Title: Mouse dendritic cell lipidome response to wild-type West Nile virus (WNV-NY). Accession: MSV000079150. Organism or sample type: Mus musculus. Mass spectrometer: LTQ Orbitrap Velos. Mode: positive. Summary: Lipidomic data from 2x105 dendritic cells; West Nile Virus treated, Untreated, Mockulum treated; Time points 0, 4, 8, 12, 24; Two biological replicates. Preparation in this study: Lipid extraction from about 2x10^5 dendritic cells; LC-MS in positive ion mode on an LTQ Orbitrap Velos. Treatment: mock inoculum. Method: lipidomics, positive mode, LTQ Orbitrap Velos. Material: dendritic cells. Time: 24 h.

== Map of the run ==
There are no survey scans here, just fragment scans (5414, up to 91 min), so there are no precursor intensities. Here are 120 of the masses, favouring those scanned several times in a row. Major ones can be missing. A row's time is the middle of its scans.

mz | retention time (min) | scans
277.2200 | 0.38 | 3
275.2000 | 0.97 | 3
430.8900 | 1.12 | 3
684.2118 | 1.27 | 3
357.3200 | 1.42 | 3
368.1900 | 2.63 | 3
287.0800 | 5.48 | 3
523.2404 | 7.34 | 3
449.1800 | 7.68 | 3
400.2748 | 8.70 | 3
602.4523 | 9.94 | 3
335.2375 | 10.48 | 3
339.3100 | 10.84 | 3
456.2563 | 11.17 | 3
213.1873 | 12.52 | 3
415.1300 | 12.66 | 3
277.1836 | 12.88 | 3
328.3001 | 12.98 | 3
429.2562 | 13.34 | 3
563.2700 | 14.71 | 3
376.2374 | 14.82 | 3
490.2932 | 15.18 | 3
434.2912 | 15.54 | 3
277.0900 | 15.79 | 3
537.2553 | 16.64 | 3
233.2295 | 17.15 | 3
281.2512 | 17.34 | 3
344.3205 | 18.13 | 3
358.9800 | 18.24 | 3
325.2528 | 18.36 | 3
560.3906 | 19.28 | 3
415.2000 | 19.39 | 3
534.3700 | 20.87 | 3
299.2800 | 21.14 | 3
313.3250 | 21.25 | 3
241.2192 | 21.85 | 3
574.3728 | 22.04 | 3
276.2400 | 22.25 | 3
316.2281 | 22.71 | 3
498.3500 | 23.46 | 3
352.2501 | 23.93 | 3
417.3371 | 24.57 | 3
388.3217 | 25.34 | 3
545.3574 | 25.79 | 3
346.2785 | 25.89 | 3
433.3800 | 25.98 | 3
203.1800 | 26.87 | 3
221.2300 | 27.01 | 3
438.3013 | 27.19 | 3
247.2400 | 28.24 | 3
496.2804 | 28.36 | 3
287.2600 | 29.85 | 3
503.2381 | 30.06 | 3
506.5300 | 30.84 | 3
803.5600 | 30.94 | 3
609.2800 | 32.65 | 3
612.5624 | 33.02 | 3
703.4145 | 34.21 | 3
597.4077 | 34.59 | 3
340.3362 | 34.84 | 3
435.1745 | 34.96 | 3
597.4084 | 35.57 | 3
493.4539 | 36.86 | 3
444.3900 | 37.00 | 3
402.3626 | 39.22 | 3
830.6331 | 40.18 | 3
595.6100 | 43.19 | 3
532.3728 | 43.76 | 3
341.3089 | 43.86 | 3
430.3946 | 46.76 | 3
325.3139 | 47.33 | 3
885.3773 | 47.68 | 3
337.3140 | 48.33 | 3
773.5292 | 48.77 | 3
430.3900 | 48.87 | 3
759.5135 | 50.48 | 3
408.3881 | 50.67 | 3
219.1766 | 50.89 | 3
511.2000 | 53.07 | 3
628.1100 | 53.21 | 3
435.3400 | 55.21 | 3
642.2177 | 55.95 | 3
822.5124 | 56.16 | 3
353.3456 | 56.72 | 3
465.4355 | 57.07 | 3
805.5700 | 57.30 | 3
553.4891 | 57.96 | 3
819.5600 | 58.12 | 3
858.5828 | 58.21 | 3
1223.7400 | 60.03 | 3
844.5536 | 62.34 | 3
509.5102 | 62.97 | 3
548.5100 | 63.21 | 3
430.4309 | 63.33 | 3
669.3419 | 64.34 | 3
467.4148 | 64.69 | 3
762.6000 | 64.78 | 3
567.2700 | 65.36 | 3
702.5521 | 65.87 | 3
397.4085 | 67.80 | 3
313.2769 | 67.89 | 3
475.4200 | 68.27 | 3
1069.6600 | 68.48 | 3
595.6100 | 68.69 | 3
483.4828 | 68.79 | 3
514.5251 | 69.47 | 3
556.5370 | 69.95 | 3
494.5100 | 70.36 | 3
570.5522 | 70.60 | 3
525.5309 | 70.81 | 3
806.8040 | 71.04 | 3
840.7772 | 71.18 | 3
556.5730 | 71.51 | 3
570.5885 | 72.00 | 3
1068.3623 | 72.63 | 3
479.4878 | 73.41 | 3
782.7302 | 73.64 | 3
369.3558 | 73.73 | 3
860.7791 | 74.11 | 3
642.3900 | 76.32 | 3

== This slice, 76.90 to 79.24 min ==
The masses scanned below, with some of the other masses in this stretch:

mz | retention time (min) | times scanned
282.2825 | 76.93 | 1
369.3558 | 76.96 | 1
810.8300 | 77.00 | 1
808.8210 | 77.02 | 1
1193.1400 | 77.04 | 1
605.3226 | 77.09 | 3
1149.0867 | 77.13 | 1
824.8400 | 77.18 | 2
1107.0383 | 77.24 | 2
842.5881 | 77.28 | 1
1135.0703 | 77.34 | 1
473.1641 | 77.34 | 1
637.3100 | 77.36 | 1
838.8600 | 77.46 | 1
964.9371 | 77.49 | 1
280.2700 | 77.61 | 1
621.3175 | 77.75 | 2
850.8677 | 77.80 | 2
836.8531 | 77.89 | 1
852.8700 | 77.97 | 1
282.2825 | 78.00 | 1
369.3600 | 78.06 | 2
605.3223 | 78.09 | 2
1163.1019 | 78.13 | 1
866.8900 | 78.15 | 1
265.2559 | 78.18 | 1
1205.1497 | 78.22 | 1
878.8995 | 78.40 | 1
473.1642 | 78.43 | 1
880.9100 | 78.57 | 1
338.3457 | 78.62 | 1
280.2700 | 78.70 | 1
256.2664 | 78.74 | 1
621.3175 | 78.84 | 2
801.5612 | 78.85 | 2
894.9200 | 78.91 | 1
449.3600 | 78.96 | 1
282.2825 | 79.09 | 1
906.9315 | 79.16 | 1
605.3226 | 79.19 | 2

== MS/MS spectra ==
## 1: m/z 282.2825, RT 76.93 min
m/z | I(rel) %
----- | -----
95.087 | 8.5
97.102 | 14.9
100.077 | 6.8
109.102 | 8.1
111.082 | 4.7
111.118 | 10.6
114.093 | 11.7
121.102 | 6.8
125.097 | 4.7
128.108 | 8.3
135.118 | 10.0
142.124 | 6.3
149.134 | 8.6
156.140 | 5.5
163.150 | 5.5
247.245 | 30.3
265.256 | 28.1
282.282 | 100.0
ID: A weak lead: FA 18:1 amide, C18H35NO, [M+H]+.
Assigned peaks: 95.087 = C7H11+ | 97.102 = C7H13+ | 100.077 = C5H10NO+ | 109.102 = C8H13+ | 111.082 = C7H11O+ | 111.118 = C8H15+ | 114.093 = C6H12NO+ | 121.102 = C9H13+ | 125.097 = C8H13O+ | 128.108 = C7H14NO+ | 135.118 = C10H15+ | 142.124 = C8H16NO+ | 149.134 = C11H17+ | 156.140 = C9H18NO+ | 247.245 = C18H31+ | 265.256 = C18H33O+ | 282.282 = precursor

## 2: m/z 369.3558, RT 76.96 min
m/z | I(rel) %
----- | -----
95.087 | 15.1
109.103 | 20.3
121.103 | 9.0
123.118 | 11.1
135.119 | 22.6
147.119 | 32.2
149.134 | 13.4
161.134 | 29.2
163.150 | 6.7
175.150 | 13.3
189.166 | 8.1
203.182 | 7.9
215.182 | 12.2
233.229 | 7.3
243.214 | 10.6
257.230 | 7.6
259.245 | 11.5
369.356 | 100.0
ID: C27H45+; most likely C27H48O2 as [M+H-2H2O]+. No structure assigned. Likely class: Steroids and steroid derivatives.
Possible structures for C27H48O2 [M+H-2H2O]+ (probability): 5-beta-cholestan-3-beta,6-beta-diol, CC(C)CCCC(C)C1CCC2C3CC(O)C4CC(O)CCC4(C)C3CCC12C (0.13) | CC(C)CCCC(C)C1CCC2C3CCC4CC(O)CC(O)C4(C)C3CCC12C (0.06) | 5beta-cholestane-3alpha,7alpha-diol, CC(C)CCCC(C)C1CCC2C3C(O)CC4CC(O)CCC4(C)C3CCC12C (0.05) | 5alpha-Hydroxycholesterol, CC(C)CCCC(C)C1CCC2C3CCC4(O)CC(O)CCC4(C)C3CCC12C (0.05) | other (0.71)
Assigned peaks: 95.087 = C7H11+ | 109.103 = C8H13+ | 121.103 = C9H13+ | 123.118 = C9H15+ | 135.119 = C10H15+ | 147.119 = C11H15+ | 149.134 = C11H17+ | 161.134 = C12H17+ | 163.150 = C12H19+ | 175.150 = C13H19+ | 189.166 = C14H21+ | 203.182 = C15H23+ | 215.182 = C16H23+ | 233.229 = C17H29+ | 243.214 = C18H27+ | 257.230 = C19H29+ | 259.245 = C19H31+ | 369.356 = precursor

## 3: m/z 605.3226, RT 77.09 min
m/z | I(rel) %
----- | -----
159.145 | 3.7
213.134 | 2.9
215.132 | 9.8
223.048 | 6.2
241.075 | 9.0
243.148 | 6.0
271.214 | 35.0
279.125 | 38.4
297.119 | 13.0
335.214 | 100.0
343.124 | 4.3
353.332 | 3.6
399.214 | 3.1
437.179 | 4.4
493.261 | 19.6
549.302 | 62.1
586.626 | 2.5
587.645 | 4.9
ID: Ion formula C33H51O6P2+; adduct and structure open. This scan alone may not settle the call.

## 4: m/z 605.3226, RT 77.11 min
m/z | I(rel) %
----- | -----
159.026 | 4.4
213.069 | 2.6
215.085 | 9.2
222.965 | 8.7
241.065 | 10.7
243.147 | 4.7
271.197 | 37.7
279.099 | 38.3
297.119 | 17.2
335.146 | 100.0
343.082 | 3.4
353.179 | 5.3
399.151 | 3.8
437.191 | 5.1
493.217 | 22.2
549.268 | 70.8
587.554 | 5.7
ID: Ion formula C33H51O6P2+; adduct and structure open. This scan alone may not settle the call.

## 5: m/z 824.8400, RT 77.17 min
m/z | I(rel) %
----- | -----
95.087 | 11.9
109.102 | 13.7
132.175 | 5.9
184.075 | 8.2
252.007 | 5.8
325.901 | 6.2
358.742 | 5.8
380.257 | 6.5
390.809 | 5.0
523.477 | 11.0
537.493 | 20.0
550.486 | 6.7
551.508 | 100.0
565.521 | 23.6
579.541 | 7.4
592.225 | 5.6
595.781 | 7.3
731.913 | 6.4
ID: By mass alone: 109.102 C8H13+, 95.087 C7H11+.

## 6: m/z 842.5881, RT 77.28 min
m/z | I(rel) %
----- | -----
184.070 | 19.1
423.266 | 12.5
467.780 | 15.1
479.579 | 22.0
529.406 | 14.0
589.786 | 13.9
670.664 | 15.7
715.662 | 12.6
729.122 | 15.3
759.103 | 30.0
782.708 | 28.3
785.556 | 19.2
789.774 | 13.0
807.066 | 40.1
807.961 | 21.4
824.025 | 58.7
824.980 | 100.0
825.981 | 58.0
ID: Tentative composition C50H76N5O6+. This ion alone may not settle the call.

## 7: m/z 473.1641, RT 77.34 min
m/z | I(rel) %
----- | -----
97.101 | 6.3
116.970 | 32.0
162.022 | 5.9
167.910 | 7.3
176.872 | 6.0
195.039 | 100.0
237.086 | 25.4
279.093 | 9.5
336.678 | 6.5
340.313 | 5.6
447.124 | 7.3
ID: Formula candidates: C24H24F3N4OS+, score 0.24.

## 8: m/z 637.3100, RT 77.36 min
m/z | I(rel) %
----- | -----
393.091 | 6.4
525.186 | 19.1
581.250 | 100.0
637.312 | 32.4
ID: Losses from the precursor: C4H8 to 581.250. Formula candidates: C33H49O10S+, score 0.59. The first would be C33H48O10S as [M+H]+. Assuming C33H49O10S+: assigned product ions: 581.250 C29H41O10S+, 525.186 C25H33O10S+, 393.091 C15H21O10S+.

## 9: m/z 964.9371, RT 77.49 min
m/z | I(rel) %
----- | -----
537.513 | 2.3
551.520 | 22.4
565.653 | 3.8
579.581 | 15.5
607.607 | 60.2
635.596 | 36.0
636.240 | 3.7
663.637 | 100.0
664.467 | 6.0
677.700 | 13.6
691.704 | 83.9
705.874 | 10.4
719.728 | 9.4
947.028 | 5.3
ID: C61H122NO6+; most likely C61H118O6 as [M+NH4]+. No structure assigned. Likely class: Glycerolipids.
Assigned peaks: 579.581 = C38H75O3+ | 607.607 = C40H79O3+ | 663.637 = C43H83O4+ | 691.704 = C46H91O3+

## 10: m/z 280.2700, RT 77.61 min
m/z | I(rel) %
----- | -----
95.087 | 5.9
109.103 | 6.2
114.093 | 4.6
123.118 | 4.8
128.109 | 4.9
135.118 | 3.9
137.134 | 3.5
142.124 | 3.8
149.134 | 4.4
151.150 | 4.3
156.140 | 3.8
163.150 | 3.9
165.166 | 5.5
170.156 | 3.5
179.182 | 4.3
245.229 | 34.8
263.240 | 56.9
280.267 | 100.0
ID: No annotation.

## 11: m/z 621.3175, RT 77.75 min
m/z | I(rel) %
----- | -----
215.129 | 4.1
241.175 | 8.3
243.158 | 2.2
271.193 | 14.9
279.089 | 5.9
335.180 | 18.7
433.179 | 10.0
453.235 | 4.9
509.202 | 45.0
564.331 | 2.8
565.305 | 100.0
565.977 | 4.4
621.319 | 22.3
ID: Ion formula C33H51O7P2+; adduct and structure open. This scan alone may not settle the call. Some main peaks are unassigned, so the spectrum may be mixed.

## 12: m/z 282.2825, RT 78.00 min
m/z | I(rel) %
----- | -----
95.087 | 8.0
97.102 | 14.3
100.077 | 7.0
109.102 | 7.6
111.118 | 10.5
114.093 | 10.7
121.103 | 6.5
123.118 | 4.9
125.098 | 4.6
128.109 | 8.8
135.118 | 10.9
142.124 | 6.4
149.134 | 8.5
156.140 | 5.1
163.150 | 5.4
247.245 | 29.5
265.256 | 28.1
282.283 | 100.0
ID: A weak lead: FA 18:1 amide, C18H35NO, [M+H]+.
Assigned peaks: 95.087 = C7H11+ | 97.102 = C7H13+ | 100.077 = C5H10NO+ | 109.102 = C8H13+ | 111.118 = C8H15+ | 114.093 = C6H12NO+ | 121.103 = C9H13+ | 123.118 = C9H15+ | 125.098 = C8H13O+ | 128.109 = C7H14NO+ | 135.118 = C10H15+ | 142.124 = C8H16NO+ | 149.134 = C11H17+ | 156.140 = C9H18NO+ | 247.245 = C18H31+ | 265.256 = C18H33O+ | 282.283 = precursor

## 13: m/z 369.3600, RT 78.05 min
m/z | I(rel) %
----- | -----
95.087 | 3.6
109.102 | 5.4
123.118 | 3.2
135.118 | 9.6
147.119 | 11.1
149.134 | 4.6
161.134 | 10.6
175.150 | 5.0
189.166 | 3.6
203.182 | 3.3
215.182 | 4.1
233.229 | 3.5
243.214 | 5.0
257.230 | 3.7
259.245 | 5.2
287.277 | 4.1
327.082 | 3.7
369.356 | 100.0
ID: By mass alone: 161.134 C12H17+, 149.134 C11H17+, 147.119 C11H15+, 135.118 C10H15+, 123.118 C9H15+, 109.102 C8H13+, 95.087 C7H11+.

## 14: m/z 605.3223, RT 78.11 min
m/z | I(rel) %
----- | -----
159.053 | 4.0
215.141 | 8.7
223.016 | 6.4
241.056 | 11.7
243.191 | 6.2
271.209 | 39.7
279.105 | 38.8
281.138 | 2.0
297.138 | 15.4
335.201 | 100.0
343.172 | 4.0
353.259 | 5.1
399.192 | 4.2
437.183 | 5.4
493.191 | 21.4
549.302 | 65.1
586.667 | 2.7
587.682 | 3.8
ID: Ion formula C33H51O6P2+; adduct and structure open. This scan alone may not settle the call.

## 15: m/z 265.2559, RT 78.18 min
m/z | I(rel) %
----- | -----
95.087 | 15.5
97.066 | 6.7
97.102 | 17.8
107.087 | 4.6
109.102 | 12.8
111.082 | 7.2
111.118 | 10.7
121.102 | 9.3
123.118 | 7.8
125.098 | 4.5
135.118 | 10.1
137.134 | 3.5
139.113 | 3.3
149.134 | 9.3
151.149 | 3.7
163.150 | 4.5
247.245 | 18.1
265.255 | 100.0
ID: Ion formula C18H33O+; adduct and structure open. Likely class: Fatty Acyls.
Assigned peaks: 95.087 = C7H11+ | 97.066 = C6H9O+ | 97.102 = C7H13+ | 107.087 = C8H11+ | 109.102 = C8H13+ | 111.082 = C7H11O+ | 111.118 = C8H15+ | 121.102 = C9H13+ | 123.118 = C9H15+ | 125.098 = C8H13O+ | 135.118 = C10H15+ | 137.134 = C10H17+ | 139.113 = C9H15O+ | 149.134 = C11H17+ | 151.149 = C11H19+ | 163.150 = C12H19+ | 247.245 = C18H31+ | 265.255 = precursor

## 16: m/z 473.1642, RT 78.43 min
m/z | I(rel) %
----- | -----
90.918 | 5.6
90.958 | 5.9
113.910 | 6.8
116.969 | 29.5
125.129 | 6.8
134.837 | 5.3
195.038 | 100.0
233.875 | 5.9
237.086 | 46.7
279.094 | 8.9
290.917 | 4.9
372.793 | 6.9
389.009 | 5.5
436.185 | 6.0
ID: Formula candidates: C24H24F3N4OS+, score 0.17.

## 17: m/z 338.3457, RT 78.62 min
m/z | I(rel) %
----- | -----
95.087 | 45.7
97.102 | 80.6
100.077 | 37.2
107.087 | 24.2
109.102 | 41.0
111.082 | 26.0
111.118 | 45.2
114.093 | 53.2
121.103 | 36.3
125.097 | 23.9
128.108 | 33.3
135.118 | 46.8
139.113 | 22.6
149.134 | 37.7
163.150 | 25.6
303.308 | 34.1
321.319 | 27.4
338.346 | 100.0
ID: C22H44NO+; most likely C22H43NO as [M+H]+. No structure assigned. Likely class: Fatty Acyls.
Assigned peaks: 95.087 = C7H11+ | 97.102 = C7H13+ | 100.077 = C5H10NO+ | 107.087 = C8H11+ | 109.102 = C8H13+ | 111.082 = C7H11O+ | 111.118 = C8H15+ | 114.093 = C6H12NO+ | 121.103 = C9H13+ | 125.097 = C8H13O+ | 128.108 = C7H14NO+ | 135.118 = C10H15+ | 139.113 = C9H15O+ | 149.134 = C11H17+ | 163.150 = C12H19+ | 303.308 = C22H39+ | 321.319 = C22H41O+ | 338.346 = precursor

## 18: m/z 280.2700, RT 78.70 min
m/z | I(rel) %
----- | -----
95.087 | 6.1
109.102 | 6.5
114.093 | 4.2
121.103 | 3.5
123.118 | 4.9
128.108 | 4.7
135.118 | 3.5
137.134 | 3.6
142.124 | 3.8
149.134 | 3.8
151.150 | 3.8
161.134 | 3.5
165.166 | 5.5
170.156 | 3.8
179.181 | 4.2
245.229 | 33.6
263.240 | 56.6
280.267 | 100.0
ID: Unassigned.

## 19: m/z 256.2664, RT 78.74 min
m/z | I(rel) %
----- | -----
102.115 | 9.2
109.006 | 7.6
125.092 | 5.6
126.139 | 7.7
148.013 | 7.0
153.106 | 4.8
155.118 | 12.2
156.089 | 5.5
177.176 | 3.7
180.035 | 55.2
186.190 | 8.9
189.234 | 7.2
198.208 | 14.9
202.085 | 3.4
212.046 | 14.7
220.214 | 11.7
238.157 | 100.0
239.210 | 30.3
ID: Tentative composition C16H34NO+. This scan alone may not settle the call. Some main peaks are unassigned, so the spectrum may be mixed.

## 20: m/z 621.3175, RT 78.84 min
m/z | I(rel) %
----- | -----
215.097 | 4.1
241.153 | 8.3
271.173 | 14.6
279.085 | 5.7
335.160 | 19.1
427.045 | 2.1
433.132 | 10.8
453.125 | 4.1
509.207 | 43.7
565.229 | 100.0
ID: Ion formula C33H51O7P2+; adduct and structure open. This scan alone may not settle the call. Some main peaks are unassigned, so the spectrum may be mixed.

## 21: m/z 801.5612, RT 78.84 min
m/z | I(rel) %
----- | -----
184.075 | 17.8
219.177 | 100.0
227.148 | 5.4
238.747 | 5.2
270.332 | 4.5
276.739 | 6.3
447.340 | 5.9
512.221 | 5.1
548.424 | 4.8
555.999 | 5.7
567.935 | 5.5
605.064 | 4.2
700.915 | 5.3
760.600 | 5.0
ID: [M+NH4]+ of C48H69N3O6, probably Irganox 3114, CC(C)(C)c1cc(Cn2c(=O)n(Cc3cc(C(C)(C)C)c(O)c(C(C)(C)C)c3)c(=O)n(Cc3cc(C(C)(C)C)c(O)c(C(C)(C)C)c3)c2=O)cc(C(C)(C)C)c1O. This scan alone may not settle the call.
Possible structures for C48H69N3O6 [M+NH4]+ (probability): Irganox 3114, CC(C)(C)c1cc(Cn2c(=O)n(Cc3cc(C(C)(C)C)c(O)c(C(C)(C)C)c3)c(=O)n(Cc3cc(C(C)(C)C)c(O)c(C(C)(C)C)c3)c2=O)cc(C(C)(C)C)c1O (0.71) | other (0.29)
Assigned peaks: 219.177 = C15H23O+ (piece *Cc1cc(C(C)(C)C)c(O)c(C(C)(C)C)c1)

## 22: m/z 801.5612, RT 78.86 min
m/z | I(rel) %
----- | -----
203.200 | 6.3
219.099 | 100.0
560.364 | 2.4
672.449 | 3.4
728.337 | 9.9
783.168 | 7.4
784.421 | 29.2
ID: Tentative composition C48H73N4O6+. This scan alone may not settle the call.

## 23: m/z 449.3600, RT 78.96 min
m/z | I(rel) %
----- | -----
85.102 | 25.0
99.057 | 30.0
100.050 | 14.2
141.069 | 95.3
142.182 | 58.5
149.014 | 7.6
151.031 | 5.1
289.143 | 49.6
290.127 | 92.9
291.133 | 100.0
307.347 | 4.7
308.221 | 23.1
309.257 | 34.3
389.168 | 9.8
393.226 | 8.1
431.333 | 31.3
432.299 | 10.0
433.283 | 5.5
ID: By mass alone: 99.057 C4H7N2O+, 85.102 C6H13+.

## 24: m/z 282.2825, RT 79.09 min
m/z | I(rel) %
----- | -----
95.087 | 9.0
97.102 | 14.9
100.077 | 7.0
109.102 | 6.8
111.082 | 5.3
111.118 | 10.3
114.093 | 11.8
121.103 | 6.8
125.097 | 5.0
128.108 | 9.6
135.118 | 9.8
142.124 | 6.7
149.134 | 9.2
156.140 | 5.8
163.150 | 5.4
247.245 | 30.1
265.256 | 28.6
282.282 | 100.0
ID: A weak lead: FA 18:1 amide, C18H35NO, [M+H]+.
Assigned peaks: 95.087 = C7H11+ | 97.102 = C7H13+ | 100.077 = C5H10NO+ | 109.102 = C8H13+ | 111.082 = C7H11O+ | 111.118 = C8H15+ | 114.093 = C6H12NO+ | 121.103 = C9H13+ | 125.097 = C8H13O+ | 128.108 = C7H14NO+ | 135.118 = C10H15+ | 142.124 = C8H16NO+ | 149.134 = C11H17+ | 156.140 = C9H18NO+ | 247.245 = C18H31+ | 265.256 = C18H33O+ | 282.282 = precursor

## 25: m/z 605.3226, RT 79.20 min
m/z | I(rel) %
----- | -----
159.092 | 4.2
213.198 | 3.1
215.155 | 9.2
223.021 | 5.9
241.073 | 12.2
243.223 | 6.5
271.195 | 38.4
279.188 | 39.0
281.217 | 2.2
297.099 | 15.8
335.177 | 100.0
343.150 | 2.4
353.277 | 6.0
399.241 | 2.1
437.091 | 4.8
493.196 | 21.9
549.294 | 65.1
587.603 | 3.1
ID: Ion formula C33H51O6P2+; adduct and structure open. This scan alone may not settle the call.

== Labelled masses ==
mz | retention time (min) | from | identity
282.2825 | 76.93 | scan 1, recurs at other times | tentatively FA 18:1 amide, C18H35NO [M+H]+, usually a lab contaminant (perhaps background, or a peak's tail)
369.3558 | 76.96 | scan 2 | probably C27H48O2 [M+H-2H2O]+
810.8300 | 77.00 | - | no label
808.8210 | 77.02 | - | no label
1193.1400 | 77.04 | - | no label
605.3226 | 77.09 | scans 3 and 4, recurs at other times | probably C33H51O6P2+ (perhaps background, or a peak's tail)
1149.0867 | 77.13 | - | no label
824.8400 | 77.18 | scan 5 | no label
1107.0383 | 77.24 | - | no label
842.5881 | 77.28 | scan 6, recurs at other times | tentatively C50H76N5O6+ (perhaps background, or a peak's tail)
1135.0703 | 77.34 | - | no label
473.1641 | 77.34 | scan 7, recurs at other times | no label (perhaps background, or a peak's tail)
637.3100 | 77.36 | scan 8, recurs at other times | no label (perhaps background, or a peak's tail)
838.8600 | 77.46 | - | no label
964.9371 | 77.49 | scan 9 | probably C61H118O6 [M+NH4]+
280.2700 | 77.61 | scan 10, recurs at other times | no label (perhaps background, or a peak's tail)
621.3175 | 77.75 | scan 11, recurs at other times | probably C33H51O7P2+ (the spectrum may be mixed) (perhaps background, or a peak's tail)
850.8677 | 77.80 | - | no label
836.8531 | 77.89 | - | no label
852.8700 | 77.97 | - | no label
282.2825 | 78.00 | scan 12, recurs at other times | tentatively FA 18:1 amide, C18H35NO [M+H]+, usually a lab contaminant (perhaps background, or a peak's tail)
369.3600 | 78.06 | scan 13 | no label
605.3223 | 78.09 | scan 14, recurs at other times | probably C33H51O6P2+ (perhaps background, or a peak's tail)
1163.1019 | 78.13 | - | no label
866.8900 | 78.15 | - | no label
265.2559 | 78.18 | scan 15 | C18H33O+
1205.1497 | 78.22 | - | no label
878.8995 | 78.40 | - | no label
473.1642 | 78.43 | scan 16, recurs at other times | no label (perhaps background, or a peak's tail)
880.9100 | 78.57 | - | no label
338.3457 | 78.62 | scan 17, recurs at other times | probably C22H43NO [M+H]+ (perhaps background, or a peak's tail)
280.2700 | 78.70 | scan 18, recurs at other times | no label (perhaps background, or a peak's tail)
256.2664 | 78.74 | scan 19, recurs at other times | tentatively C16H34NO+ (the spectrum may be mixed) (perhaps background, or a peak's tail)
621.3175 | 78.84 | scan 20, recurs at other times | probably C33H51O7P2+ (the spectrum may be mixed) (perhaps background, or a peak's tail)
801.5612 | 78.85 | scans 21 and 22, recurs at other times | likely Irganox 3114, C48H69N3O6 [M+NH4]+, usually a lab contaminant (perhaps background, or a peak's tail)
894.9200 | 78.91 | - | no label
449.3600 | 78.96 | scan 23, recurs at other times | no label (perhaps background, or a peak's tail)
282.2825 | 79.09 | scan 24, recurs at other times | tentatively FA 18:1 amide, C18H35NO [M+H]+, usually a lab contaminant (perhaps background, or a peak's tail)
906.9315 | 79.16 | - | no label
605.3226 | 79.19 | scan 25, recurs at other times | probably C33H51O6P2+ (perhaps background, or a peak's tail)